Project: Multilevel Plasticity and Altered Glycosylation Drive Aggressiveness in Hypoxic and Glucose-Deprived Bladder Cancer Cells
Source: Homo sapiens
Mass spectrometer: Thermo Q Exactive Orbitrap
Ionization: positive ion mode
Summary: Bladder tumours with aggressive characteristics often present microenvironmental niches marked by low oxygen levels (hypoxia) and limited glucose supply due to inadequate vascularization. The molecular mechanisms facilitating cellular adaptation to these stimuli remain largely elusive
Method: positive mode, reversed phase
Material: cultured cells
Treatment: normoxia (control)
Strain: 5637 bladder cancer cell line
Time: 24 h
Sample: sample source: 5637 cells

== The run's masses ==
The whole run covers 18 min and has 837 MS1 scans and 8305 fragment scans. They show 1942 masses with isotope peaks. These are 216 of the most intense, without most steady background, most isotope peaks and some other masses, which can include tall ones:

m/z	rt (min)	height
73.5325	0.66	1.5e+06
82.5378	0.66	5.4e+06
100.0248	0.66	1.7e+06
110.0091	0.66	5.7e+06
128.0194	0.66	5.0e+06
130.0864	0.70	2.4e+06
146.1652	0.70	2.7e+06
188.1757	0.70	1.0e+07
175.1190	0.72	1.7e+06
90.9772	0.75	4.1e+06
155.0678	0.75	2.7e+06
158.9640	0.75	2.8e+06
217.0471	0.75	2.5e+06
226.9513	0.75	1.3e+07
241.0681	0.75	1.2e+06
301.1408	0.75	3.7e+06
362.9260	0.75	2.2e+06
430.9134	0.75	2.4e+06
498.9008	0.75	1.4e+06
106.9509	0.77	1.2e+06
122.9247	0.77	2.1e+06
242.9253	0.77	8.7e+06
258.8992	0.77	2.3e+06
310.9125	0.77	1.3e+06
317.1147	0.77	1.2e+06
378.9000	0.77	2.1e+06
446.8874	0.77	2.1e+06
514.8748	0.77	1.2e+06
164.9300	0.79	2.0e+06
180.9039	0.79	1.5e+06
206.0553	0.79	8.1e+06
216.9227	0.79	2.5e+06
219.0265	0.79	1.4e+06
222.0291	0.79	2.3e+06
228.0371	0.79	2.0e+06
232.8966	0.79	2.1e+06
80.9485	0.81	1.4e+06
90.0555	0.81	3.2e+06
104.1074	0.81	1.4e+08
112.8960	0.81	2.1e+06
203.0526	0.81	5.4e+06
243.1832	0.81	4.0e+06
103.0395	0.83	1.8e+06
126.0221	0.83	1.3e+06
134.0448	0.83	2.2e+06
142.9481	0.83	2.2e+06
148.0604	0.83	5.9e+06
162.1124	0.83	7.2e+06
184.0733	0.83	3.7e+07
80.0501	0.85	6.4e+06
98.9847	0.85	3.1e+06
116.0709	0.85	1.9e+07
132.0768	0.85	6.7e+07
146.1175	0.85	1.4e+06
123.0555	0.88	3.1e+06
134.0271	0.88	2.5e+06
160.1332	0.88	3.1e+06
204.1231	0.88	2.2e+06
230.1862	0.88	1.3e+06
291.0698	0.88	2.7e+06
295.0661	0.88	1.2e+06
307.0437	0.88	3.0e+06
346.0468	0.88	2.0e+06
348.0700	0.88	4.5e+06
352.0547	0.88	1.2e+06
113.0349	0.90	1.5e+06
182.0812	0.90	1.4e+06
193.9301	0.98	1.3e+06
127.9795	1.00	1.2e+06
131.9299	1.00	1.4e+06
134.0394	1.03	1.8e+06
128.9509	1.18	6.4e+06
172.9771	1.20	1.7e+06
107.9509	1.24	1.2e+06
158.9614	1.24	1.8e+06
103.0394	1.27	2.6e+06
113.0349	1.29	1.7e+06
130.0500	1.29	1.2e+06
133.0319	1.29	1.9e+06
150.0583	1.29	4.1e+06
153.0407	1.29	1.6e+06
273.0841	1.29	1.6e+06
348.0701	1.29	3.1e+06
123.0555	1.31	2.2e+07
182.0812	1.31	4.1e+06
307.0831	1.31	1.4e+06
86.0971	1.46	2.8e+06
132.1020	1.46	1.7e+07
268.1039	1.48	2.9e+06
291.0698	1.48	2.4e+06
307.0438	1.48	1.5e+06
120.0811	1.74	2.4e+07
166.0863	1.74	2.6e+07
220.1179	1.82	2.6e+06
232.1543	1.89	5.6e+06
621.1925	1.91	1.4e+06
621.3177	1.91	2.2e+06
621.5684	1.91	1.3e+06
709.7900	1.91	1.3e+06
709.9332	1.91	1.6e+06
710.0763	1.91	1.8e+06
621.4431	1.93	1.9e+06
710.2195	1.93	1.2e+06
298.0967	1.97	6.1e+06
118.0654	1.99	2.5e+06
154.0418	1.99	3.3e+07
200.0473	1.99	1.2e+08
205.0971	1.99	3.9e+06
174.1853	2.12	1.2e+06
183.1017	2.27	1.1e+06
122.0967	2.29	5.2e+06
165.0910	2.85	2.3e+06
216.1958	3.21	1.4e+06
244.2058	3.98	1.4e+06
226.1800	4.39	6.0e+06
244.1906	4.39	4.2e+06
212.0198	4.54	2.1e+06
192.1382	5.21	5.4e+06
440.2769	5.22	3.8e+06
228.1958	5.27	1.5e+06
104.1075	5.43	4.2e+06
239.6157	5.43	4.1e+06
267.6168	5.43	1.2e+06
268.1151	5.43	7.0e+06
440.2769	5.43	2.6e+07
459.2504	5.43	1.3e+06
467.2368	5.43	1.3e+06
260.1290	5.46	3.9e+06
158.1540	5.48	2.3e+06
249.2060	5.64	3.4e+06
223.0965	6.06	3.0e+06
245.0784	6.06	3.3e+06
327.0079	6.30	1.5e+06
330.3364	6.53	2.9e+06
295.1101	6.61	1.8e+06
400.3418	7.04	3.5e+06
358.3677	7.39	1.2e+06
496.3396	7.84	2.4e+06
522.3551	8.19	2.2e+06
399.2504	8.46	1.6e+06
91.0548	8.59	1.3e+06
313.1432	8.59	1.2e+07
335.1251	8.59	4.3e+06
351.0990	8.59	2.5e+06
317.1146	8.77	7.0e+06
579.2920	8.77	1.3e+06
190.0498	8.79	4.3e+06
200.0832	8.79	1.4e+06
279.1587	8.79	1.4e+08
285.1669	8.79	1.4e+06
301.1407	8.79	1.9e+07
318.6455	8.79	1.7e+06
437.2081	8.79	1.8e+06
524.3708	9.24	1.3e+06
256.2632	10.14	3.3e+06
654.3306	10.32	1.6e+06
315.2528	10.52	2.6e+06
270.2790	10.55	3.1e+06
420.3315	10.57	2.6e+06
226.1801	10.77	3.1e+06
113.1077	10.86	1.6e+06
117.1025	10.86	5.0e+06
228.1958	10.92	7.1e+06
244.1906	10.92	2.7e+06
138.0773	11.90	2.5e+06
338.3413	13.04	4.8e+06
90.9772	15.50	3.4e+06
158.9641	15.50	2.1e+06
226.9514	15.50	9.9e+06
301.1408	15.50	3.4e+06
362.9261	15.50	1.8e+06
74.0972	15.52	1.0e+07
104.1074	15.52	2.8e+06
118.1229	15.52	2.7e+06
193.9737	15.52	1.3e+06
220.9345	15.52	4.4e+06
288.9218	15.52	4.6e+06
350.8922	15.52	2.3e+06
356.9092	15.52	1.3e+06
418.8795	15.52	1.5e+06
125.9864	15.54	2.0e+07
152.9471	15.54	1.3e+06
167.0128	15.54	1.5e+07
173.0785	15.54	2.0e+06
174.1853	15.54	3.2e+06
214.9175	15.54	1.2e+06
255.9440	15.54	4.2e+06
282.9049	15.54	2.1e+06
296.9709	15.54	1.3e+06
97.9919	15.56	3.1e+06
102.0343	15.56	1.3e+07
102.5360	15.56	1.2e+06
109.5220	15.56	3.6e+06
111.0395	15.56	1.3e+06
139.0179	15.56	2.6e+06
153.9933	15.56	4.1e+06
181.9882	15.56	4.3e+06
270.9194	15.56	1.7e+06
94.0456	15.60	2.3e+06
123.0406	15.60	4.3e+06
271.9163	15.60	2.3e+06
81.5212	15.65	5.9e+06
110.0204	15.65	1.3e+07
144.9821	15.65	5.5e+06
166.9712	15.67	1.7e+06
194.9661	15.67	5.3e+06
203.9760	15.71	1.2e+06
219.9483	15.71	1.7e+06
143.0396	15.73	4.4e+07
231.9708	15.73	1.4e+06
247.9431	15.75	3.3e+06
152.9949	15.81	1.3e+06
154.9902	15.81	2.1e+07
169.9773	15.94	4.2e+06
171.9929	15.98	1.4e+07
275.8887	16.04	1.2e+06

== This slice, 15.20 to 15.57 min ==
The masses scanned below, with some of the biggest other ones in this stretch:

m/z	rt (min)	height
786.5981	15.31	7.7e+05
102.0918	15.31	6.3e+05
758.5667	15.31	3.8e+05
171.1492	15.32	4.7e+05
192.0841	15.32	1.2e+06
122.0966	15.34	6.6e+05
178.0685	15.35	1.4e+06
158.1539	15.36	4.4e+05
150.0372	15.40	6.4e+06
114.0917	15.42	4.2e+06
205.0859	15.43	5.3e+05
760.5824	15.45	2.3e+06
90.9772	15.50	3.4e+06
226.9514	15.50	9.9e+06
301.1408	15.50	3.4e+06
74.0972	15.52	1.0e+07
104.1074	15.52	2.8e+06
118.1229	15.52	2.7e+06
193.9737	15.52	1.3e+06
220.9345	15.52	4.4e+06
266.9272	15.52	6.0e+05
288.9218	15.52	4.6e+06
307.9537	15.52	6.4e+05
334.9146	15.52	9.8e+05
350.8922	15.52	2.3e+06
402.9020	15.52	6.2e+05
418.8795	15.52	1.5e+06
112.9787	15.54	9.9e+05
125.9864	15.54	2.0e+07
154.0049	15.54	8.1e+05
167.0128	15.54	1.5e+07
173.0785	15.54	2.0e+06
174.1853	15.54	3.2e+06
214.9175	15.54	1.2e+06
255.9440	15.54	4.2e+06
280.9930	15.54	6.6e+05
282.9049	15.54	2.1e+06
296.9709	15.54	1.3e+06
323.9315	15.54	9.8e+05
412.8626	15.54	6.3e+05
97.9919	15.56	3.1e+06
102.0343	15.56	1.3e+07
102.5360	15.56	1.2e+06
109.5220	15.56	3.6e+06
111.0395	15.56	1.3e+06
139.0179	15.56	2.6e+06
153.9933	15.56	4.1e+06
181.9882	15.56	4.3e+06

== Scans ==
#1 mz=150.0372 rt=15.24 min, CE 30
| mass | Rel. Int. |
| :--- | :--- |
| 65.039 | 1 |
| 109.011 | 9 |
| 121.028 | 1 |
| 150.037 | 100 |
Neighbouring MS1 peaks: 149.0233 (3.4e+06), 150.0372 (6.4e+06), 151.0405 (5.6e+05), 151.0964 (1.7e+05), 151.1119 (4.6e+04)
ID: The ion is C8H8NS+. Confidence 1.00. Likely class: Benzothiazoles.
Fragment ions: 65.039 C5H5+ (loss of C3H3NS); 109.011 C6H5S+ (loss of C2H3N); 150.037 C8H8NS+ (precursor)

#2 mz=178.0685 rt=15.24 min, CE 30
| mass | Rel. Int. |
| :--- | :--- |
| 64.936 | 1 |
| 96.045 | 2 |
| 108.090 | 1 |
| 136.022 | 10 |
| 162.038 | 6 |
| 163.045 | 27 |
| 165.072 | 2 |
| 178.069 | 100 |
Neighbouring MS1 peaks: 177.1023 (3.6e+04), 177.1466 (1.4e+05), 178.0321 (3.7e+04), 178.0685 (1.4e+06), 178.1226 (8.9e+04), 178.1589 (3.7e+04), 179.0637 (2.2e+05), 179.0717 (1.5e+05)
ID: Likely formula C10H11NS ([M+H]+, ion C10H12NS+). Confidence 0.96.
Fragment ions: 136.022 C7H6NS+ (loss of C3H6); 162.038 C9H8NS+ (loss of CH4); 163.045 C9H9NS+•; 178.069 C10H12NS+ (precursor)
Structure candidates for C10H11NS [M+H]+, most likely first: 2-propan-2-yl-1,3-benzothiazole, CC(C)c1nc2ccccc2s1 0.07; 2-propan-2-ylthieno[2,3-b]pyridine, CC(C)c1cc2cccnc2s1 0.04; something else 0.89

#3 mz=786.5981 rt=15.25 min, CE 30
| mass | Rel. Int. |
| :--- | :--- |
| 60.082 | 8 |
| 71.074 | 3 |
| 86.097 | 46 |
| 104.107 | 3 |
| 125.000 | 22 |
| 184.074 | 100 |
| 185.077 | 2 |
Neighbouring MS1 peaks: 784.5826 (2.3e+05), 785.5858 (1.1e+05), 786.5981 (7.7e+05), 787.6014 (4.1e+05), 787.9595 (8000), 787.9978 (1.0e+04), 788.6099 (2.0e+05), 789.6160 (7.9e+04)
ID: [M+H]+ of PC 36:2, C44H84NO8P (rule-based lipid annotation).
Fragment ions: 60.082 C3H10N+; 86.097 C5H12N+; 125.000 C2H6O4P+; 184.074 C5H15NO4P+

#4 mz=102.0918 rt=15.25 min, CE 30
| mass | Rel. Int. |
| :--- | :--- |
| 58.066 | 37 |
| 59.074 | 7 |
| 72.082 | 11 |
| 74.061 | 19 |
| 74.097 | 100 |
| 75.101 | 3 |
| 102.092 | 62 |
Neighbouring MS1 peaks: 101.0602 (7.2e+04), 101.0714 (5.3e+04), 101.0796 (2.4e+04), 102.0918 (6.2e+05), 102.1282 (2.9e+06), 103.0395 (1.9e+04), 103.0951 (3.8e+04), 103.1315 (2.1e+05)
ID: The ion is C5H12NO+. Confidence 0.94.
Fragment ions: 58.066 C3H8N+ (loss of C2H4O); 72.082 C4H10N+ (loss of CH2O); 74.061 C3H8NO+ (loss of C2H4); 74.097 C4H12N+ (loss of CO); 102.092 C5H12NO+ (precursor)

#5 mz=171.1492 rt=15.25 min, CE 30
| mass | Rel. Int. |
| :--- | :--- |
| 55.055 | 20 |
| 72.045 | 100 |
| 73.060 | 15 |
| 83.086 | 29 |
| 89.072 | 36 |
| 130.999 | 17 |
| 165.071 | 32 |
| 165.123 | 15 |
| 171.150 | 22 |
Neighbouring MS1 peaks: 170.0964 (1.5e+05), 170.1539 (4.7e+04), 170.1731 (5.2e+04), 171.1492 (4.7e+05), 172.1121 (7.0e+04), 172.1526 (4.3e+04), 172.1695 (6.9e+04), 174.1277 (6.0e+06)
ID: Likely formula C9H18N2O ([M+H]+, ion C9H19N2O+). Confidence 0.95.
Fragment ions: 55.055 C4H7+; 72.045 C3H6NO+ (loss of C6H13N); 83.086 C6H11+ (loss of C3H8N2O); 89.072 C3H9N2O+ (loss of C6H10); 171.150 C9H19N2O+ (precursor)
Structure candidates for C9H18N2O [M+H]+, most likely first: 3-Cyclohexyl-1,1-dimethylurea, CN(C)C(=O)NC1CCCCC1 0.25; something else 0.75

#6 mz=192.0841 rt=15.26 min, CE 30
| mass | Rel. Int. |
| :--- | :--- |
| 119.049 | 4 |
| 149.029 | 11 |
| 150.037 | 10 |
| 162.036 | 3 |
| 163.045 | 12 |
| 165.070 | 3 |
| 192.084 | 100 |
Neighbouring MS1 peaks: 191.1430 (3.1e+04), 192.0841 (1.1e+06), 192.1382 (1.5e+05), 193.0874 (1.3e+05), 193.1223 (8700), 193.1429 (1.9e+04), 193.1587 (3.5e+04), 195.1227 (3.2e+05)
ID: The ion is C11H14NS+. Confidence 0.99.
Fragment ions: 149.029 C8H7NS+•; 150.037 C8H8NS+ (loss of C3H6); 163.045 C9H9NS+•; 192.084 C11H14NS+ (precursor)

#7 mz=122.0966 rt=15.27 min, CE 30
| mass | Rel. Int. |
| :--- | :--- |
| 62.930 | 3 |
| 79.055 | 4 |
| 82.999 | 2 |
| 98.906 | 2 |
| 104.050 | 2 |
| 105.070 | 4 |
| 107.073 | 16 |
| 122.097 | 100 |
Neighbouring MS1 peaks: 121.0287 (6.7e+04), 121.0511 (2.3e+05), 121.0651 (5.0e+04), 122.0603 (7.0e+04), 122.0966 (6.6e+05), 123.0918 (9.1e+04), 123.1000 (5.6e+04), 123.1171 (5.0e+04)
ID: Likely formula C8H11N ([M+H]+, ion C8H12N+). Confidence 0.97. Likely class: Benzene and substituted derivatives.
Fragment ions: 79.055 C6H7+ (loss of C2H5N); 105.070 C8H9+ (loss of NH3); 107.073 C7H9N+•; 122.097 C8H12N+ (precursor)
Structure candidates for C8H11N [M+H]+, most likely first: 2,5-Xylidine, Cc1ccc(C)c(N)c1 0.41; 2,4-Dimethylaniline, Cc1ccc(N)c(C)c1 0.10; 3,5-Xylidine, Cc1cc(C)cc(N)c1 0.10; something else 0.39

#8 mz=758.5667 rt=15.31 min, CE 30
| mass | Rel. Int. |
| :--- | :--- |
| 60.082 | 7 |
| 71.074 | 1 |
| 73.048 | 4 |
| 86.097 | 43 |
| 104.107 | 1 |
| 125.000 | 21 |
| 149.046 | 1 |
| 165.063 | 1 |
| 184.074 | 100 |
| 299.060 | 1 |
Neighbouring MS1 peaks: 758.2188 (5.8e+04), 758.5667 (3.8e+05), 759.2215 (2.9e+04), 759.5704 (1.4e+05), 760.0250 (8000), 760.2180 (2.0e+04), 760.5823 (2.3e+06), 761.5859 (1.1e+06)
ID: Lipid: PC 34:2 (C42H80NO8P, [M+H]+).
Fragment ions: 60.082 C3H10N+; 86.097 C5H12N+; 125.000 C2H6O4P+; 184.074 C5H15NO4P+

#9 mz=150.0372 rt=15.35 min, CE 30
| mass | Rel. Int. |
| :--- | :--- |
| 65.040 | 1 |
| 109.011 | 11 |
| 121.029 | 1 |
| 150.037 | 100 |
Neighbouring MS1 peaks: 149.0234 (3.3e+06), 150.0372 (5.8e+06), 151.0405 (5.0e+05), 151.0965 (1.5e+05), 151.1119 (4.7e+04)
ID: The ion is C8H8NS+. Confidence 1.00. Likely class: Benzothiazoles.
Fragment ions: 65.040 C5H5+ (loss of C3H3NS); 109.011 C6H5S+ (loss of C2H3N); 150.037 C8H8NS+ (precursor)

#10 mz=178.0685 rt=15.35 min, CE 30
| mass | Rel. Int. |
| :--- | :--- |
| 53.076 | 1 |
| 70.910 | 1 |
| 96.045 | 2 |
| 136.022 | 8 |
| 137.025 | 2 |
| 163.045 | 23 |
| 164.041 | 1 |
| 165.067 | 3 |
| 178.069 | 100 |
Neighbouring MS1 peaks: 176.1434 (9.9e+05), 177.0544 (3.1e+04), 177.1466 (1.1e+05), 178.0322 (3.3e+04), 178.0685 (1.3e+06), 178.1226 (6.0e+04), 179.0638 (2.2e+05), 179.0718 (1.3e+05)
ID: The ion is C10H12NS+. Confidence 0.99.
Fragment ions: 136.022 C7H6NS+ (loss of C3H6); 163.045 C9H9NS+•; 178.069 C10H12NS+ (precursor)
Structure candidates for C10H11NS [M+H]+, most likely first: 2-propan-2-yl-1,3-benzothiazole, CC(C)c1nc2ccccc2s1 0.08; 6-propan-2-yl-1,3-benzothiazole, CC(C)c1ccc2ncsc2c1 0.03; something else 0.89

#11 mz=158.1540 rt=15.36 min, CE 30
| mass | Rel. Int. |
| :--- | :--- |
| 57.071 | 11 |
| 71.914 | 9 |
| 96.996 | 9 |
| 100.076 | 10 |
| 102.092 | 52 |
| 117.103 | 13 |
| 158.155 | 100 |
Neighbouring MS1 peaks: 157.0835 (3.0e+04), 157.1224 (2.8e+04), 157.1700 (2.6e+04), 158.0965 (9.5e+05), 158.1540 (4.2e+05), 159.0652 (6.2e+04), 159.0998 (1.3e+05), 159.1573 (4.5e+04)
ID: Likely formula C9H19NO ([M+H]+, ion C9H20NO+). Confidence 0.92.
Fragment ions: 57.071 C4H9+; 100.076 C5H10NO+ (loss of C4H10); 102.092 C5H12NO+ (loss of C4H8); 158.155 C9H20NO+ (precursor)
Structure candidates for C9H19NO [M+H]+, most likely first: isovaleryl diethylamide, CCN(CC)C(=O)CC(C)C 0.08; N,N-diethylpentanamide, CCCCC(=O)N(CC)CC 0.04; N-(2-methylpropyl)pentanamide, CCCCC(=O)NCC(C)C 0.03; something else 0.85

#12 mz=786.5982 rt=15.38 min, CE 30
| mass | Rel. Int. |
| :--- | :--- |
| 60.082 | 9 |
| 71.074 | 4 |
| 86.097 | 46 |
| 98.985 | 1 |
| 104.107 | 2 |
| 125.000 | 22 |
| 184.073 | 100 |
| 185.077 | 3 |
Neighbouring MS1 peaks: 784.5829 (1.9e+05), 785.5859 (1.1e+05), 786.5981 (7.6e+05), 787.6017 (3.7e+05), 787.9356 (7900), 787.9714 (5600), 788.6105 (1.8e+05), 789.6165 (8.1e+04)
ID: [M+H]+ of PC 36:2, C44H84NO8P (rule-based lipid annotation).
Fragment ions: 60.082 C3H10N+; 86.097 C5H12N+; 125.000 C2H6O4P+; 184.073 C5H15NO4P+

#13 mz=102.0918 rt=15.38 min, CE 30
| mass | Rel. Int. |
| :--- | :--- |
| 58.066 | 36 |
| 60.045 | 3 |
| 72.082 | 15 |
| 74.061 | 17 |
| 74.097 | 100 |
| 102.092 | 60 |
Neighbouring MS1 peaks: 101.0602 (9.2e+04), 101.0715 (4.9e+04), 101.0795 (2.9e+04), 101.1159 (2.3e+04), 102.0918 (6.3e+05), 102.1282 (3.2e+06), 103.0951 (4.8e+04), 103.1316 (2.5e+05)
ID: The ion is C5H12NO+. Confidence 0.94.
Fragment ions: 58.066 C3H8N+ (loss of C2H4O); 72.082 C4H10N+ (loss of CH2O); 74.061 C3H8NO+ (loss of C2H4); 74.097 C4H12N+ (loss of CO); 102.092 C5H12NO+ (precursor)

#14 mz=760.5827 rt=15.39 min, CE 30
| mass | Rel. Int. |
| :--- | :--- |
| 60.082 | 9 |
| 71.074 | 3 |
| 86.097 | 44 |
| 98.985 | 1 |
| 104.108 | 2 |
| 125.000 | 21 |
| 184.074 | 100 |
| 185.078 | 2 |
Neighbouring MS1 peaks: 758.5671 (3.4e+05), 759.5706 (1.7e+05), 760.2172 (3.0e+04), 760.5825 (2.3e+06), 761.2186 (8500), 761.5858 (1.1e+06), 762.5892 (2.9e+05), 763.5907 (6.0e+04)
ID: [M+H]+ of PC 34:1, C42H82NO8P (rule-based lipid annotation).
Fragment ions: 60.082 C3H10N+; 86.097 C5H12N+; 125.000 C2H6O4P+; 184.074 C5H15NO4P+

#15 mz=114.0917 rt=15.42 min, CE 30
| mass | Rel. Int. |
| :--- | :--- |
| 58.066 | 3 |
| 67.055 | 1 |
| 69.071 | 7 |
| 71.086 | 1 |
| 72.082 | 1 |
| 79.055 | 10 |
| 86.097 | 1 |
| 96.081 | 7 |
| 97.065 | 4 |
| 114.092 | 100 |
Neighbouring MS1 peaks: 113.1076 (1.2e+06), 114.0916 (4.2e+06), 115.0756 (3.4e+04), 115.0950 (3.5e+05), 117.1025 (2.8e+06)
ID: [M+H]+ of Caprolactam (C6H11NO); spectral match. O=C1CCCCCN1 Could also be Cyclohexanone oxime (ON=C1CCCCC1). Class: Lactams.
Fragment ions: 67.055 C5H7+ (loss of CH5NO); 69.071 C5H9+ (loss of CH3NO); 71.086 C5H11+ (loss of HNCO); 72.082 C4H10N+ (loss of C2H2O); 79.055 C6H7+ (loss of H2O + NH3); 86.097 C5H12N+ (loss of CO); 96.081 C6H10N+ (loss of H2O); 97.065 C6H9O+ (loss of NH3); 114.092 C6H12NO+ (precursor)

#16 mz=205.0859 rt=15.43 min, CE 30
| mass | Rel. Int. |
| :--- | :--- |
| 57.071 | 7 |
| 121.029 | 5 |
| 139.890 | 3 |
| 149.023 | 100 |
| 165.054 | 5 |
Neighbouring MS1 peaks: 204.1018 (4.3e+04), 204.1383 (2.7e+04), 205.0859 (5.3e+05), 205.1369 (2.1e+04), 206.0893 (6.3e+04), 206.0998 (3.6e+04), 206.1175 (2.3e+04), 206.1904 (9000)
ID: The ion is C12H13O3+. Confidence 1.00.
Fragment ions: 57.071 C4H9+; 121.029 C7H5O2+ (loss of C5H8O); 149.023 C8H5O3+ (loss of C4H8)
Structure candidates for C12H14O4 [M+H-H2O]+, most likely first: Diethyl phthalate, CCOC(=O)c1ccccc1C(=O)OCC 0.27; Monobutyl phthalate, CCCCOC(=O)c1ccccc1C(=O)O 0.05; something else 0.68

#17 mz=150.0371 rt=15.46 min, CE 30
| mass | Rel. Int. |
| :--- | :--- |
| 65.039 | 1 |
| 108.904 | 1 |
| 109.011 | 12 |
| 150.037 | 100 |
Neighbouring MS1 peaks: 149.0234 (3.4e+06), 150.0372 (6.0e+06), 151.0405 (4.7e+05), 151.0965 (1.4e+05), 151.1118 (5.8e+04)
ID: The ion is C8H8NS+. Confidence 1.00.
Fragment ions: 65.039 C5H5+ (loss of C3H3NS); 109.011 C6H5S+ (loss of C2H3N); 150.037 C8H8NS+ (precursor)

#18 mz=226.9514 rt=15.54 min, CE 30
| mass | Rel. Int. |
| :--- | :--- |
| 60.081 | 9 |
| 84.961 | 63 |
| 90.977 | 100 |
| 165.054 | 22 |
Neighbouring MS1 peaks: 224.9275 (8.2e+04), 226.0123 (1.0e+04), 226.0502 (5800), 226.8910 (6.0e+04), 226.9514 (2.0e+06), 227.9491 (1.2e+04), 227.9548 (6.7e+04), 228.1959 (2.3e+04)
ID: Likely salt cluster ion. Confidence 0.65.

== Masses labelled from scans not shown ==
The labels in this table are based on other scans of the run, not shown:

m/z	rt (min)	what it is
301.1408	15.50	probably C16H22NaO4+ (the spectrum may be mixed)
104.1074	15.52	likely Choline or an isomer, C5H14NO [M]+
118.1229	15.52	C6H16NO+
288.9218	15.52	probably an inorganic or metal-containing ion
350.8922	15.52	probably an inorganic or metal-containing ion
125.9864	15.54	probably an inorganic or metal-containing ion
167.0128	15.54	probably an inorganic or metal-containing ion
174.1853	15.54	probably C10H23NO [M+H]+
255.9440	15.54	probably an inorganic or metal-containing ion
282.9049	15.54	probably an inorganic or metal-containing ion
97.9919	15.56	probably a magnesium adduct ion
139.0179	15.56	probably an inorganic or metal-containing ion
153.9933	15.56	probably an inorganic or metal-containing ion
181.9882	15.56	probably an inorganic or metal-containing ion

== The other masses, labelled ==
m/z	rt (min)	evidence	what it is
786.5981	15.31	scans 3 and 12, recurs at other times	PC 36:2, C44H84NO8P [M+H]+ (perhaps background, or a peak's tail)
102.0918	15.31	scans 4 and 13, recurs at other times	C5H12NO+ (perhaps background, or a peak's tail)
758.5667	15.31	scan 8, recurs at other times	PC 34:2, C42H80NO8P [M+H]+ (perhaps background, or a peak's tail)
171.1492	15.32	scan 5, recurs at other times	probably C9H18N2O [M+H]+ (perhaps background, or a peak's tail)
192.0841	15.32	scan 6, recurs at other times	C11H14NS+ (perhaps background, or a peak's tail)
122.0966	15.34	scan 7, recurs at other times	probably C8H11N [M+H]+ (perhaps background, or a peak's tail)
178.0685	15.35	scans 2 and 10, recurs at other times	probably C10H11NS [M+H]+ (perhaps background, or a peak's tail)
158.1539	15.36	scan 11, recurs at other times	probably C9H19NO [M+H]+ (perhaps background, or a peak's tail)
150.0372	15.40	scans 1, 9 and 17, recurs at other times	C8H8NS+ (perhaps background, or a peak's tail)
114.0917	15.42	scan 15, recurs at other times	putatively Caprolactam or an isomer, C6H11NO [M+H]+, usually a lab contaminant (perhaps background, or a peak's tail)
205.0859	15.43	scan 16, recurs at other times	C12H13O3+ (perhaps background, or a peak's tail)
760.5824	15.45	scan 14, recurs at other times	PC 34:1, C42H82NO8P [M+H]+ (perhaps background, or a peak's tail)
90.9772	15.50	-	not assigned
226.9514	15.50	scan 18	probably a salt cluster ion
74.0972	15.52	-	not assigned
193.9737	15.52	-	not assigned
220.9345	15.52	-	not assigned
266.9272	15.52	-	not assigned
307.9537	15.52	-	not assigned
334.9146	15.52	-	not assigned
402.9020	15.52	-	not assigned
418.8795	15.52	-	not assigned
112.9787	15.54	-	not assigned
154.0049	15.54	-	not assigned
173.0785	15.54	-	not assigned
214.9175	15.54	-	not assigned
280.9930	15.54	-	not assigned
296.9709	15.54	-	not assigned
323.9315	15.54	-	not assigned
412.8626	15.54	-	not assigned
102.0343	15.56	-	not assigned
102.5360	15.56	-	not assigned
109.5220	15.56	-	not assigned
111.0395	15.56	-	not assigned